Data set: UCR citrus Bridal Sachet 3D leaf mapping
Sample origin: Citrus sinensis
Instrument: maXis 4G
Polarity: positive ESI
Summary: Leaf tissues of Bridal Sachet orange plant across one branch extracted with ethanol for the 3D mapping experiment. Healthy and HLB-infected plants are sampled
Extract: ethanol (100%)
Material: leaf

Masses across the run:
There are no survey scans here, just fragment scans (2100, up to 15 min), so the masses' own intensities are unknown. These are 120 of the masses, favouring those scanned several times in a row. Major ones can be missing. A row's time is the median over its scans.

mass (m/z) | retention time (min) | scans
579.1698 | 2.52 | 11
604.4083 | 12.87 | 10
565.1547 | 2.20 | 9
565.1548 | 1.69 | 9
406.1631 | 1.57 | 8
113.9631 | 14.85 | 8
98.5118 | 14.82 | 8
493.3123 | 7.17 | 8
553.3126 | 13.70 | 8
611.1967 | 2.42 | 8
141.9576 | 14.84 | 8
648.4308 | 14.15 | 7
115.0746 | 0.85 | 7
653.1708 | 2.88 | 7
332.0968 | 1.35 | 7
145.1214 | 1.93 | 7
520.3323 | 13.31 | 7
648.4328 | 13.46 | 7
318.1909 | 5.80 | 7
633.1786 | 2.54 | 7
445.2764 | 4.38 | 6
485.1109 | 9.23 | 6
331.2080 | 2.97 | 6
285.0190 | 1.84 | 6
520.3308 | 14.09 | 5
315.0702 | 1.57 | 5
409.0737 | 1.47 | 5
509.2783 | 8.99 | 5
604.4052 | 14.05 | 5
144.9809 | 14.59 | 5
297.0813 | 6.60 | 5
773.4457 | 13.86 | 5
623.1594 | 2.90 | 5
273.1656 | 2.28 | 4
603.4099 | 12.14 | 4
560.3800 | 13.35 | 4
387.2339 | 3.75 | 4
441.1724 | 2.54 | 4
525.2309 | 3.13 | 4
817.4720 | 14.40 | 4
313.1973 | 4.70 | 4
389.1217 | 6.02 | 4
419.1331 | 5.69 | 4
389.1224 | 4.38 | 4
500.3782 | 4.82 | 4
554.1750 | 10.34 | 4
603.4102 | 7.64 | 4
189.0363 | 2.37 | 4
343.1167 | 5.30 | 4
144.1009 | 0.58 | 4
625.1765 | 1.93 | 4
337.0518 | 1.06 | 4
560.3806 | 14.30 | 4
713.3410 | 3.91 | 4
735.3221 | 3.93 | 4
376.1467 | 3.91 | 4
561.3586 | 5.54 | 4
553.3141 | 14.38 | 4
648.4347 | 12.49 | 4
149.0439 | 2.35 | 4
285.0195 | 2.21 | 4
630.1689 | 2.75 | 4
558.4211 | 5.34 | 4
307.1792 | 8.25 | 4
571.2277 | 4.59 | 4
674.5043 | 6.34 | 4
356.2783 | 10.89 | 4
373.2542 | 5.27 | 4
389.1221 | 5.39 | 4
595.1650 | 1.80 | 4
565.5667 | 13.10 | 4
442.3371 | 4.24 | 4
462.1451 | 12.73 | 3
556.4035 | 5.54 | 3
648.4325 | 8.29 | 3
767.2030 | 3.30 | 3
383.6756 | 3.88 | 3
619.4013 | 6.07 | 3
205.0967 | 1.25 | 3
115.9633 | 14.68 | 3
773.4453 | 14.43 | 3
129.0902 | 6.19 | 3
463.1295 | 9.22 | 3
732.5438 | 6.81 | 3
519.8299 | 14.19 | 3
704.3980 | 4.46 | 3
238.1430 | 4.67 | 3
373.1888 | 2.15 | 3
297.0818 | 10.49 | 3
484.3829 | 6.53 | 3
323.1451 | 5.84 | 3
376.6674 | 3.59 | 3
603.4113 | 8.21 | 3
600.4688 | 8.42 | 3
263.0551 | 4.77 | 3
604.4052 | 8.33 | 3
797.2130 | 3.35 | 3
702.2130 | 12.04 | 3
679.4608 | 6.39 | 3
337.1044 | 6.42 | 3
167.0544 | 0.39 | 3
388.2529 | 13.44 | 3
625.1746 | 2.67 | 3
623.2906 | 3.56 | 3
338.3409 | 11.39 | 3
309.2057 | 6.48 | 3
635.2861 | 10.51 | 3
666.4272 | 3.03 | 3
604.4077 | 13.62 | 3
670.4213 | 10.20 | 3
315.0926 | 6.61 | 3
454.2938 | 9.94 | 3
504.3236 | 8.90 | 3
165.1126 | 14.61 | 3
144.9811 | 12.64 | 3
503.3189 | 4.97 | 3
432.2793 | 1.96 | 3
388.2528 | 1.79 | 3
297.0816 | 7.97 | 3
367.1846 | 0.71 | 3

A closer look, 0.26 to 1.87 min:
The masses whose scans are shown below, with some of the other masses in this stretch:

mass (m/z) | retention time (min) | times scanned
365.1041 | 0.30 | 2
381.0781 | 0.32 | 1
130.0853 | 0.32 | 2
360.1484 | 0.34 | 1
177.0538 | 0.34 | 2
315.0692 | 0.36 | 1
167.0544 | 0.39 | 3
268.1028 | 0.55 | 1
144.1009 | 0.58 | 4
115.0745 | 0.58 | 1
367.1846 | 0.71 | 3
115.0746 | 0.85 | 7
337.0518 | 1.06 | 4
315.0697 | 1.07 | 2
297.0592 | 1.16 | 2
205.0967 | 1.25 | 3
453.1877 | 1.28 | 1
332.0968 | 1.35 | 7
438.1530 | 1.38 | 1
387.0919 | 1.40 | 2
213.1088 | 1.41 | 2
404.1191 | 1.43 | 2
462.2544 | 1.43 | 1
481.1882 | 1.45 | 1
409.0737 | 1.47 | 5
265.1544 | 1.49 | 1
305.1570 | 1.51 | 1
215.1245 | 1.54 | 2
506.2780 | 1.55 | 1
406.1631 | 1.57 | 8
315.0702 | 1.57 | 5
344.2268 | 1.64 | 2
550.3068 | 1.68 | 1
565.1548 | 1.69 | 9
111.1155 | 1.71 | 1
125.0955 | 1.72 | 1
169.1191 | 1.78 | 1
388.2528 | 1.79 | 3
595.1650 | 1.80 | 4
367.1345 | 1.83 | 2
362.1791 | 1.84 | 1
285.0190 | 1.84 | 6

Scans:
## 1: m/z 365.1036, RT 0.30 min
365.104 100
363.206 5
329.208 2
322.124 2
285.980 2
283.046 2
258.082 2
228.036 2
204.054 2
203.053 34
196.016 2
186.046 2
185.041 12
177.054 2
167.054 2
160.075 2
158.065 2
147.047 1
Best ion formula, uncertain: C12H22NaO11+. Confidence 0.88.
Peak formulas, by exact mass:
  365.104 C12H22NaO11+ (precursor)
  203.053 C6H12NaO6+
  185.041 C6H10NaO5+
  177.054 C10H9O3+
  167.054 C5H11O6+

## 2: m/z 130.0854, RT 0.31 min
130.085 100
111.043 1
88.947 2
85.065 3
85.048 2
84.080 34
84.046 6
Likely formula C6H11NO2 ([M+H]+, ion C6H12NO2+). Confidence 0.88. Class: Carboxylic acids and derivatives.
Structure candidates for C6H11NO2 [M+H]+, most likely first:
  0.26 Pipecolic acid, O=C(O)C1CCCCN1
  0.08 cycloleucine, NC1(C(=O)O)CCCC1
  0.03 N-Methyl-L-proline, CN1CCCC1C(=O)O
  0.63 not listed
Peak formulas, by exact mass:
  130.085 C6H12NO2+ (precursor)
  85.065 C5H9O+
  84.080 C5H10N+

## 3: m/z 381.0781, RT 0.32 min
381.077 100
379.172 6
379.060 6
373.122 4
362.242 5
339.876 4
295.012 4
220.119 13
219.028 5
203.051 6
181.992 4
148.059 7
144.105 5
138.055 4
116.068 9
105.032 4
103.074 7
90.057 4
Best ion formula, uncertain: C12H22KO11+. This ion alone may not settle the call.

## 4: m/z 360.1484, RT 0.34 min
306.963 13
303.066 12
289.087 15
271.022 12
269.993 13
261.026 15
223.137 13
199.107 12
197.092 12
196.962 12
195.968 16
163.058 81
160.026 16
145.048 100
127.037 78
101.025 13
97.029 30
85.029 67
Likely formula C12H22O11 ([M+NH4]+, ion C12H26NO11+).

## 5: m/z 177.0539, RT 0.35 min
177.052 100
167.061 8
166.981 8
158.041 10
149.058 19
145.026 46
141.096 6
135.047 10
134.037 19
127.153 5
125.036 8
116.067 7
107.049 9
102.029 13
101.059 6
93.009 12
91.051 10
Neutral losses: CO to 149.058, CH4O to 145.026. Tentative formulas, best first: C10H9O3+ 0.92. Assuming C10H9O3+: assigned product ions: 149.058 C9H9O2+, 145.026 C9H5O2+, 107.049 C7H7O+.

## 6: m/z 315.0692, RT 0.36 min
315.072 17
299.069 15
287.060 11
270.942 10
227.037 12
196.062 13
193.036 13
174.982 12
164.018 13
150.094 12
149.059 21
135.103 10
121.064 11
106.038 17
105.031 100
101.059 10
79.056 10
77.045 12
Best ion formula, uncertain: C14H11N4O5+. A better scan would help confirm this.

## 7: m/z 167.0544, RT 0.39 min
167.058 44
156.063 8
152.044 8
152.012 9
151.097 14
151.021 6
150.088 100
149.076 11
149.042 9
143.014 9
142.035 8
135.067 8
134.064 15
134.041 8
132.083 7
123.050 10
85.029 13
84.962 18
Best ion formula, uncertain: C5H11O6+. A better scan would help confirm this. Much of the strong signal is not assigned to this ion.

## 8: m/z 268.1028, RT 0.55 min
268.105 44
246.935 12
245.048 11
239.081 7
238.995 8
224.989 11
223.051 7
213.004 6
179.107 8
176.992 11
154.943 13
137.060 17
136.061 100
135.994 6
Likely formula C10H13N5O4 ([M+H]+, ion C10H14N5O4+). Confidence 0.82. Class: Purine nucleosides. A better scan would help confirm this.
Structure candidates for C10H13N5O4 [M+H]+, most likely first:
  0.26 Adenosine, Nc1ncnc2c1ncn2C1OC(CO)C(O)C1O
  0.74 not listed
Peak formulas, by exact mass:
  268.105 C10H14N5O4+ (precursor)
  136.061 C5H6N5+

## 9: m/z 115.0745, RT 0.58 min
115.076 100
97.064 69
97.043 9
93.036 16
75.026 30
Likely formula C6H10O2 ([M+H]+, ion C6H11O2+). Confidence 0.85.
Peak formulas, by exact mass:
  115.076 C6H11O2+ (precursor)
  97.064 C6H9O+

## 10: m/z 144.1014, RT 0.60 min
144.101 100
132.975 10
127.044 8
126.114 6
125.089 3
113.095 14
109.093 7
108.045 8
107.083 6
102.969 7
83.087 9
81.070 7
Best ion formula, uncertain: C7H14NO2+.

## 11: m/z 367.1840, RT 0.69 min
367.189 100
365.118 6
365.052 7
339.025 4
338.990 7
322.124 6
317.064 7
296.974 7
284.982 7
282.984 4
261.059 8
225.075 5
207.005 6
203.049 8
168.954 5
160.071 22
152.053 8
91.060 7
Composition C18H27N2O6+; not identified further. A better scan would help confirm this.

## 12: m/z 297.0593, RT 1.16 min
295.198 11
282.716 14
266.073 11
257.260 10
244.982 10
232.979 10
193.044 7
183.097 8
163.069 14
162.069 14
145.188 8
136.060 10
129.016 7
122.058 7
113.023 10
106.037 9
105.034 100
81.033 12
Likely formula C13H12O8 ([M+H]+, ion C13H13O8+). A better scan would help confirm this. Confidence 0.72.
Structure candidates for C13H12O8 [M+H]+, most likely first:
  0.08 2-(2-benzoyloxy-2-oxoethyl)-2-hydroxybutanedioic acid, O=C(O)CC(O)(CC(=O)OC(=O)c1ccccc1)C(=O)O
  0.05 2-benzoyloxypropane-1,2,3-tricarboxylic acid, O=C(O)CC(CC(=O)O)(OC(=O)c1ccccc1)C(=O)O
  0.87 not listed
Peak formulas, by exact mass:
  113.023 C5H5O3+
  105.034 C7H5O+
  81.033 C5H5O+

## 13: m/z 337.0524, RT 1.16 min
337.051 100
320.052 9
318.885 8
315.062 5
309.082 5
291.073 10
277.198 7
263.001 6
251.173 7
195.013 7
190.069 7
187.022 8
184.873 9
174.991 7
Composition C13H14NaO9+; not identified further. This ion alone may not settle the call.

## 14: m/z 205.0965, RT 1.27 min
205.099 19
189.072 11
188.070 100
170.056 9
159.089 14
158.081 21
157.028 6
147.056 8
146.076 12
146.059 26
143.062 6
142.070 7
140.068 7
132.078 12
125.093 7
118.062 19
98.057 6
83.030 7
Likely formula C11H12N2O2 ([M+H]+, ion C11H13N2O2+). Confidence 0.87.
Structure candidates for C11H12N2O2 [M+H]+, most likely first:
  0.27 Tryptophan, NC(Cc1c[nH]c2ccccc12)C(=O)O
  0.73 not listed
Peak formulas, by exact mass:
  205.099 C11H13N2O2+ (precursor)
  188.070 C11H10NO2+
  147.056 C8H7N2O+
  146.059 C9H8NO+

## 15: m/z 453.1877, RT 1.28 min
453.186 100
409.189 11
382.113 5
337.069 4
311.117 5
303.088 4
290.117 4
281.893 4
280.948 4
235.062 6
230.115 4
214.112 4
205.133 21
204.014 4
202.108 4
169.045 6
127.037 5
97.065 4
Likely formula C21H28N2O9 ([M+H]+, ion C21H29N2O9+). A better scan would help confirm this. Confidence 0.90.
Structure candidates for C21H28N2O9 [M+H]+, most likely first:
  0.10 CN(C)CCc1c[nH]c2ccc(OC3OC(COC(=O)CC(=O)O)C(O)C(O)C3O)cc12 (in silico)
  0.05 CN(C)CCc1c[nH]c2cccc(OC3OC(COC(=O)CC(=O)O)C(O)C(O)C3O)c12 (in silico)
  0.85 not listed
Peak formulas, by exact mass:
  453.186 C21H29N2O9+ (precursor)
  382.113 C17H20NO9+
  290.117 C19H16NO2+
  230.115 C14H16NO2+
  205.133 C12H17N2O+
  204.014 C6H6NO7+
  202.108 C9H16NO4+
  169.045 C3H9N2O6+
  127.037 C6H7O3+
  97.065 C6H9O+

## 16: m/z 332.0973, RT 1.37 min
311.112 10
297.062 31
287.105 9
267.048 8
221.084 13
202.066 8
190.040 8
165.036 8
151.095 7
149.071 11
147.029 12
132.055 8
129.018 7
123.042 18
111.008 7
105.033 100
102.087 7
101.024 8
Likely formula C13H14O9 ([M+NH4]+, ion C13H18NO9+). A better scan would help confirm this. Confidence 0.93.
Structure candidates for C13H14O9 [M+NH4]+, most likely first:
  0.45 2-benzoyloxy-3,4,5-trihydroxyhexanedioic acid, O=C(OC(C(=O)O)C(O)C(O)C(O)C(=O)O)c1ccccc1
  0.04 O=C(OC(C(O)C(=O)O)C(O)C(O)C(=O)O)c1ccccc1 (in silico)
  0.51 not listed
Peak formulas, by exact mass:
  297.062 C13H13O8+
  267.048 C12H11O7+
  147.029 C5H7O5+
  129.018 C5H5O4+
  111.008 C5H3O3+
  105.033 C7H5O+
  101.024 C4H5O3+

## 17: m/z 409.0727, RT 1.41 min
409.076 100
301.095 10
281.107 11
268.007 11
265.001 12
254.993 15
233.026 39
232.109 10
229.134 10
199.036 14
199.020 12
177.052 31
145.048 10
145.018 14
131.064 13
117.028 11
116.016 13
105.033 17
Composition C16H18NaO11+; not identified further. A better scan would help confirm this.

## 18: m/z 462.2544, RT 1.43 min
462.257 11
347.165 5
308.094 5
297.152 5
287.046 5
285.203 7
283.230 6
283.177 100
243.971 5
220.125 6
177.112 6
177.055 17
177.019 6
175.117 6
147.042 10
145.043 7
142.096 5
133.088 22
Composition C18H40NO12+; not identified further. A better scan would help confirm this. Confidence 0.97.
Peak formulas, by exact mass:
  462.257 C18H40NO12+ (precursor)
  347.165 C16H27O8+
  297.152 C12H25O8+
  285.203 C16H29O4+
  177.112 C8H17O4+
  177.055 C10H9O3+
  177.019 C9H5O4+

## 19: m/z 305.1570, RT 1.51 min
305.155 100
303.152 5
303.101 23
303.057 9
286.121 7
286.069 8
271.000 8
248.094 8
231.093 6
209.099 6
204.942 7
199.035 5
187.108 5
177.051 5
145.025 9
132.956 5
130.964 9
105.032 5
Best ion formula, uncertain: C12H26NaO7+. This ion alone may not settle the call.

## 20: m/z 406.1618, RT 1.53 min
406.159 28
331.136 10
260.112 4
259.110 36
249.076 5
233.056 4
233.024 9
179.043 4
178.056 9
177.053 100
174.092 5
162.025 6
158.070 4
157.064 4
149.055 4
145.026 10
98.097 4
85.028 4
Composition C24H24NO5+; not identified further. A better scan would help confirm this. Confidence 0.90.
Peak formulas, by exact mass:
  406.159 C24H24NO5+ (precursor)
  259.110 C19H15O+
  249.076 C13H13O5+
  177.053 C10H9O3+
  174.092 C11H12NO+
  98.097 C6H12N+
  85.028 C4H5O2+

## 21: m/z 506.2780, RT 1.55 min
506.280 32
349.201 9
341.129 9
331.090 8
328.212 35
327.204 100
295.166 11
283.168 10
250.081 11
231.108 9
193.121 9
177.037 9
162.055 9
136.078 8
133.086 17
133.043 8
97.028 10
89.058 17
Composition C20H44NO13+; not identified further. Confidence 0.92. Class: Organooxygen compounds. A better scan would help confirm this.
Peak formulas, by exact mass:
  506.280 C20H44NO13+ (precursor)
  328.212 C17H30NO5+
  193.121 C12H17O2+
  162.055 C9H8NO2+
  133.086 C6H13O3+
  97.028 C5H5O2+
  89.058 C4H9O2+

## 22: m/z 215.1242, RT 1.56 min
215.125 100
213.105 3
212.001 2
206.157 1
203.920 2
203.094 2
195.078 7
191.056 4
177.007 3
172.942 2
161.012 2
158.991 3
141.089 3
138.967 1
Best ion formula, uncertain: C9H20NaO4+. This ion alone may not settle the call.

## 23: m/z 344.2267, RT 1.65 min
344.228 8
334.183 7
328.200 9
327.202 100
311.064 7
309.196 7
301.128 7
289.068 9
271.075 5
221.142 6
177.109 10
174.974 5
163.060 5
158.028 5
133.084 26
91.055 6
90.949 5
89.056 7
Likely heptaethylene glycol, OCCOCCOCCOCCOCCOCCOCCO (C14H30O8, [M+NH4]+). Confidence 0.89. Class: Organooxygen compounds. A better scan would help confirm this.
Structure candidates for C14H30O8 [M+NH4]+, most likely first:
  0.89 heptaethylene glycol, OCCOCCOCCOCCOCCOCCOCCO
  0.11 not listed
Peak formulas, by exact mass:
  344.228 C14H34NO8+ (precursor)
  327.202 C14H31O8+
  163.060 C6H11O5+
  158.028 C2H8NO7+
  133.084 C6H13O3+ from *CCOCCOCCO
  91.055 C7H7+

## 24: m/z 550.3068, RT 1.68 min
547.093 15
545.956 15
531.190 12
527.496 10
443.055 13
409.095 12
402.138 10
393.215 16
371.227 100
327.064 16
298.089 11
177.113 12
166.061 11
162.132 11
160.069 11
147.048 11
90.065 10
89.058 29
Composition C22H48NO14+; not identified further. A better scan would help confirm this.

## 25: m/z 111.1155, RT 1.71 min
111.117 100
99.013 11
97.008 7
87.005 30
Best ion formula, uncertain: C8H15+. A better scan would help confirm this.

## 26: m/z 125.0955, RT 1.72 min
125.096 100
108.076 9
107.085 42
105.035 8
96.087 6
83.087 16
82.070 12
Best ion formula, uncertain: C8H13O+.

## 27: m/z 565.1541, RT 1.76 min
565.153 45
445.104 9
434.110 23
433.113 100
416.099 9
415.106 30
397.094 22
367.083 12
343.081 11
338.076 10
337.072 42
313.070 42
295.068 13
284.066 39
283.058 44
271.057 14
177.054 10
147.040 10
Likely formula C26H28O14 ([M+H]+, ion C26H29O14+). Confidence 0.94.
Structure candidates for C26H28O14 [M+H]+, most likely first:
  0.10 Isovitexin 2''-O-arabinoside, O=c1cc(-c2ccc(O)cc2)oc2cc(O)c(C3OC(CO)C(O)C(O)C3OC3OCC(O)C(O)C3O)c(O)c12
  0.06 O=c1cc(-c2ccc(O)cc2)oc2c(C3OC(CO)C(O)C(O)C3OC3OCC(O)C(O)C3O)c(O)cc(O)c12
  0.04 O=c1cc(-c2ccc(O)cc2)oc2c(C3OC(CO)C(O)C(O)C3OC3OC(CO)C(O)C3O)c(O)cc(O)c12
  0.80 not listed
Peak formulas, by exact mass:
  565.153 C26H29O14+ (precursor)
  433.113 C21H21O10+
  415.106 C14H23O14+
  343.081 C18H15O7+
  337.072 C19H13O6+
  313.070 C17H13O6+
  283.058 C16H11O5+
  271.057 C15H11O5+
  177.054 C10H9O3+

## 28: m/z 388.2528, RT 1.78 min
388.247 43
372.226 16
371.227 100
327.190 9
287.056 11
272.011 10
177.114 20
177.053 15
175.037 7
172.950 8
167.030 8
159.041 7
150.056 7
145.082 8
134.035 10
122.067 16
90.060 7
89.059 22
Composition C16H38NO9+; not identified further. Confidence 0.97. Class: Organooxygen compounds. A better scan would help confirm this.
Peak formulas, by exact mass:
  371.227 C16H35O9+
  177.053 C10H9O3+
  150.056 C8H8NO2+
  89.059 C4H9O2+

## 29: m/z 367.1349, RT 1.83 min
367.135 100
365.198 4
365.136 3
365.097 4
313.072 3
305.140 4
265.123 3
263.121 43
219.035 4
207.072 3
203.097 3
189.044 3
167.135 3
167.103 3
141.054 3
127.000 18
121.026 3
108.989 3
Composition C16H24NaO8+; not identified further. A better scan would help confirm this.

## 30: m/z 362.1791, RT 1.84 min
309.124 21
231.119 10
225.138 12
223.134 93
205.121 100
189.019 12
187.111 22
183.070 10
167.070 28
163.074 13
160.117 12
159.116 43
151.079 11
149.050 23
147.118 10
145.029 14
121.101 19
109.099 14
Likely formula C16H24O8 ([M+NH4]+, ion C16H28NO8+). A better scan would help confirm this. Confidence 0.81.
Peak formulas, by exact mass:
  223.134 C13H19O3+
  205.121 C13H17O2+
  187.111 C13H15O+
  167.070 C9H11O3+
  163.074 C10H11O2+
  159.116 C12H15+
  147.118 C11H15+
  145.029 C9H5O2+
  121.101 C9H13+

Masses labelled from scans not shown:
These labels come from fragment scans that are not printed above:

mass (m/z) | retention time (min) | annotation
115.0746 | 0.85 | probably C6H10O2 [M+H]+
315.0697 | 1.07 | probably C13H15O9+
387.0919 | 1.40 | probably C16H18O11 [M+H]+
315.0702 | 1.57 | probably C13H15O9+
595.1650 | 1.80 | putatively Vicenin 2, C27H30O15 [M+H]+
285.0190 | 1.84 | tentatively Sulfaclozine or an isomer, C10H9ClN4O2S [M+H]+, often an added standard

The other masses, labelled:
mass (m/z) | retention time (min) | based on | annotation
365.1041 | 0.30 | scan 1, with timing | probably [M+Na]+ of the molecule that gives 360.1484 (C12H22O11)
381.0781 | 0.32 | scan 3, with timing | probably [M+K]+ of the molecule that gives 360.1484 (C12H22O11)
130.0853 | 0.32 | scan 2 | probably C6H11NO2 [M+H]+
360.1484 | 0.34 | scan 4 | probably C12H22O11 [M+NH4]+
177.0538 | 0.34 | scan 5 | not assigned
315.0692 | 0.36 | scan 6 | tentatively C14H11N4O5+
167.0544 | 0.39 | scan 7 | tentatively C5H11O6+ (the spectrum may be mixed)
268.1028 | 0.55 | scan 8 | probably C10H13N5O4 [M+H]+
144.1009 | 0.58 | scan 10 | tentatively C7H14NO2+
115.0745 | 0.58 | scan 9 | probably C6H10O2 [M+H]+
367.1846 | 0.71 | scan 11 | probably C18H27N2O6+
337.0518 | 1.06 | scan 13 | probably C13H14NaO9+
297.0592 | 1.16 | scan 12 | probably C13H12O8 [M+H]+
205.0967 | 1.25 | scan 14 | probably C11H12N2O2 [M+H]+
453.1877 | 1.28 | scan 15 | probably C21H28N2O9 [M+H]+
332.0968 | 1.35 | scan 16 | probably C13H14O9 [M+NH4]+
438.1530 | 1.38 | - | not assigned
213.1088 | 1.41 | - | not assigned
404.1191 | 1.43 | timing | probably [M+NH4]+ of the molecule that gives 387.0919 (C16H18O11)
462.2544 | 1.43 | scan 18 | probably C18H40NO12+
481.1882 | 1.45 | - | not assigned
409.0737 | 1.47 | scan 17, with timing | probably [M+Na]+ of the molecule that gives 387.0919 (C16H18O11)
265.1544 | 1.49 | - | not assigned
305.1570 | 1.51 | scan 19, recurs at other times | tentatively C12H26NaO7+ (perhaps background, or a peak's tail)
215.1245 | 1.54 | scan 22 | tentatively C9H20NaO4+
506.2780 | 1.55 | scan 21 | probably C20H44NO13+
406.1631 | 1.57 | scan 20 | probably C24H24NO5+
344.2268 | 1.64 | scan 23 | likely heptaethylene glycol, C14H30O8 [M+NH4]+, usually a lab contaminant
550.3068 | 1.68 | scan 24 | probably C22H48NO14+
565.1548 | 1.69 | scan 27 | probably C26H28O14 [M+H]+
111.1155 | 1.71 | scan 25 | tentatively C8H15+
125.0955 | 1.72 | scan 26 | tentatively C8H13O+
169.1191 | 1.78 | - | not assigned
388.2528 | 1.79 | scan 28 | probably C16H38NO9+
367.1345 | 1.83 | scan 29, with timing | probably [M+Na]+ of the molecule that gives 362.1791 (C16H24O8)
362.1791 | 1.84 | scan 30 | probably C16H24O8 [M+NH4]+

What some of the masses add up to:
- At 0.34 min, 3 masses probably come from one molecule, C12H22O11: 360.1484 [M+NH4]+, 365.1041 [M+Na]+ and 381.0781 [M+K]+.
- At 1.40 min, 3 masses probably come from one molecule, C16H18O11: 387.0919 [M+H]+, 409.0737 [M+Na]+ and 404.1191 [M+NH4]+.
- At 1.84 min, 2 masses probably come from one molecule, C16H24O8: 362.1791 [M+NH4]+ and 367.1345 [M+Na]+.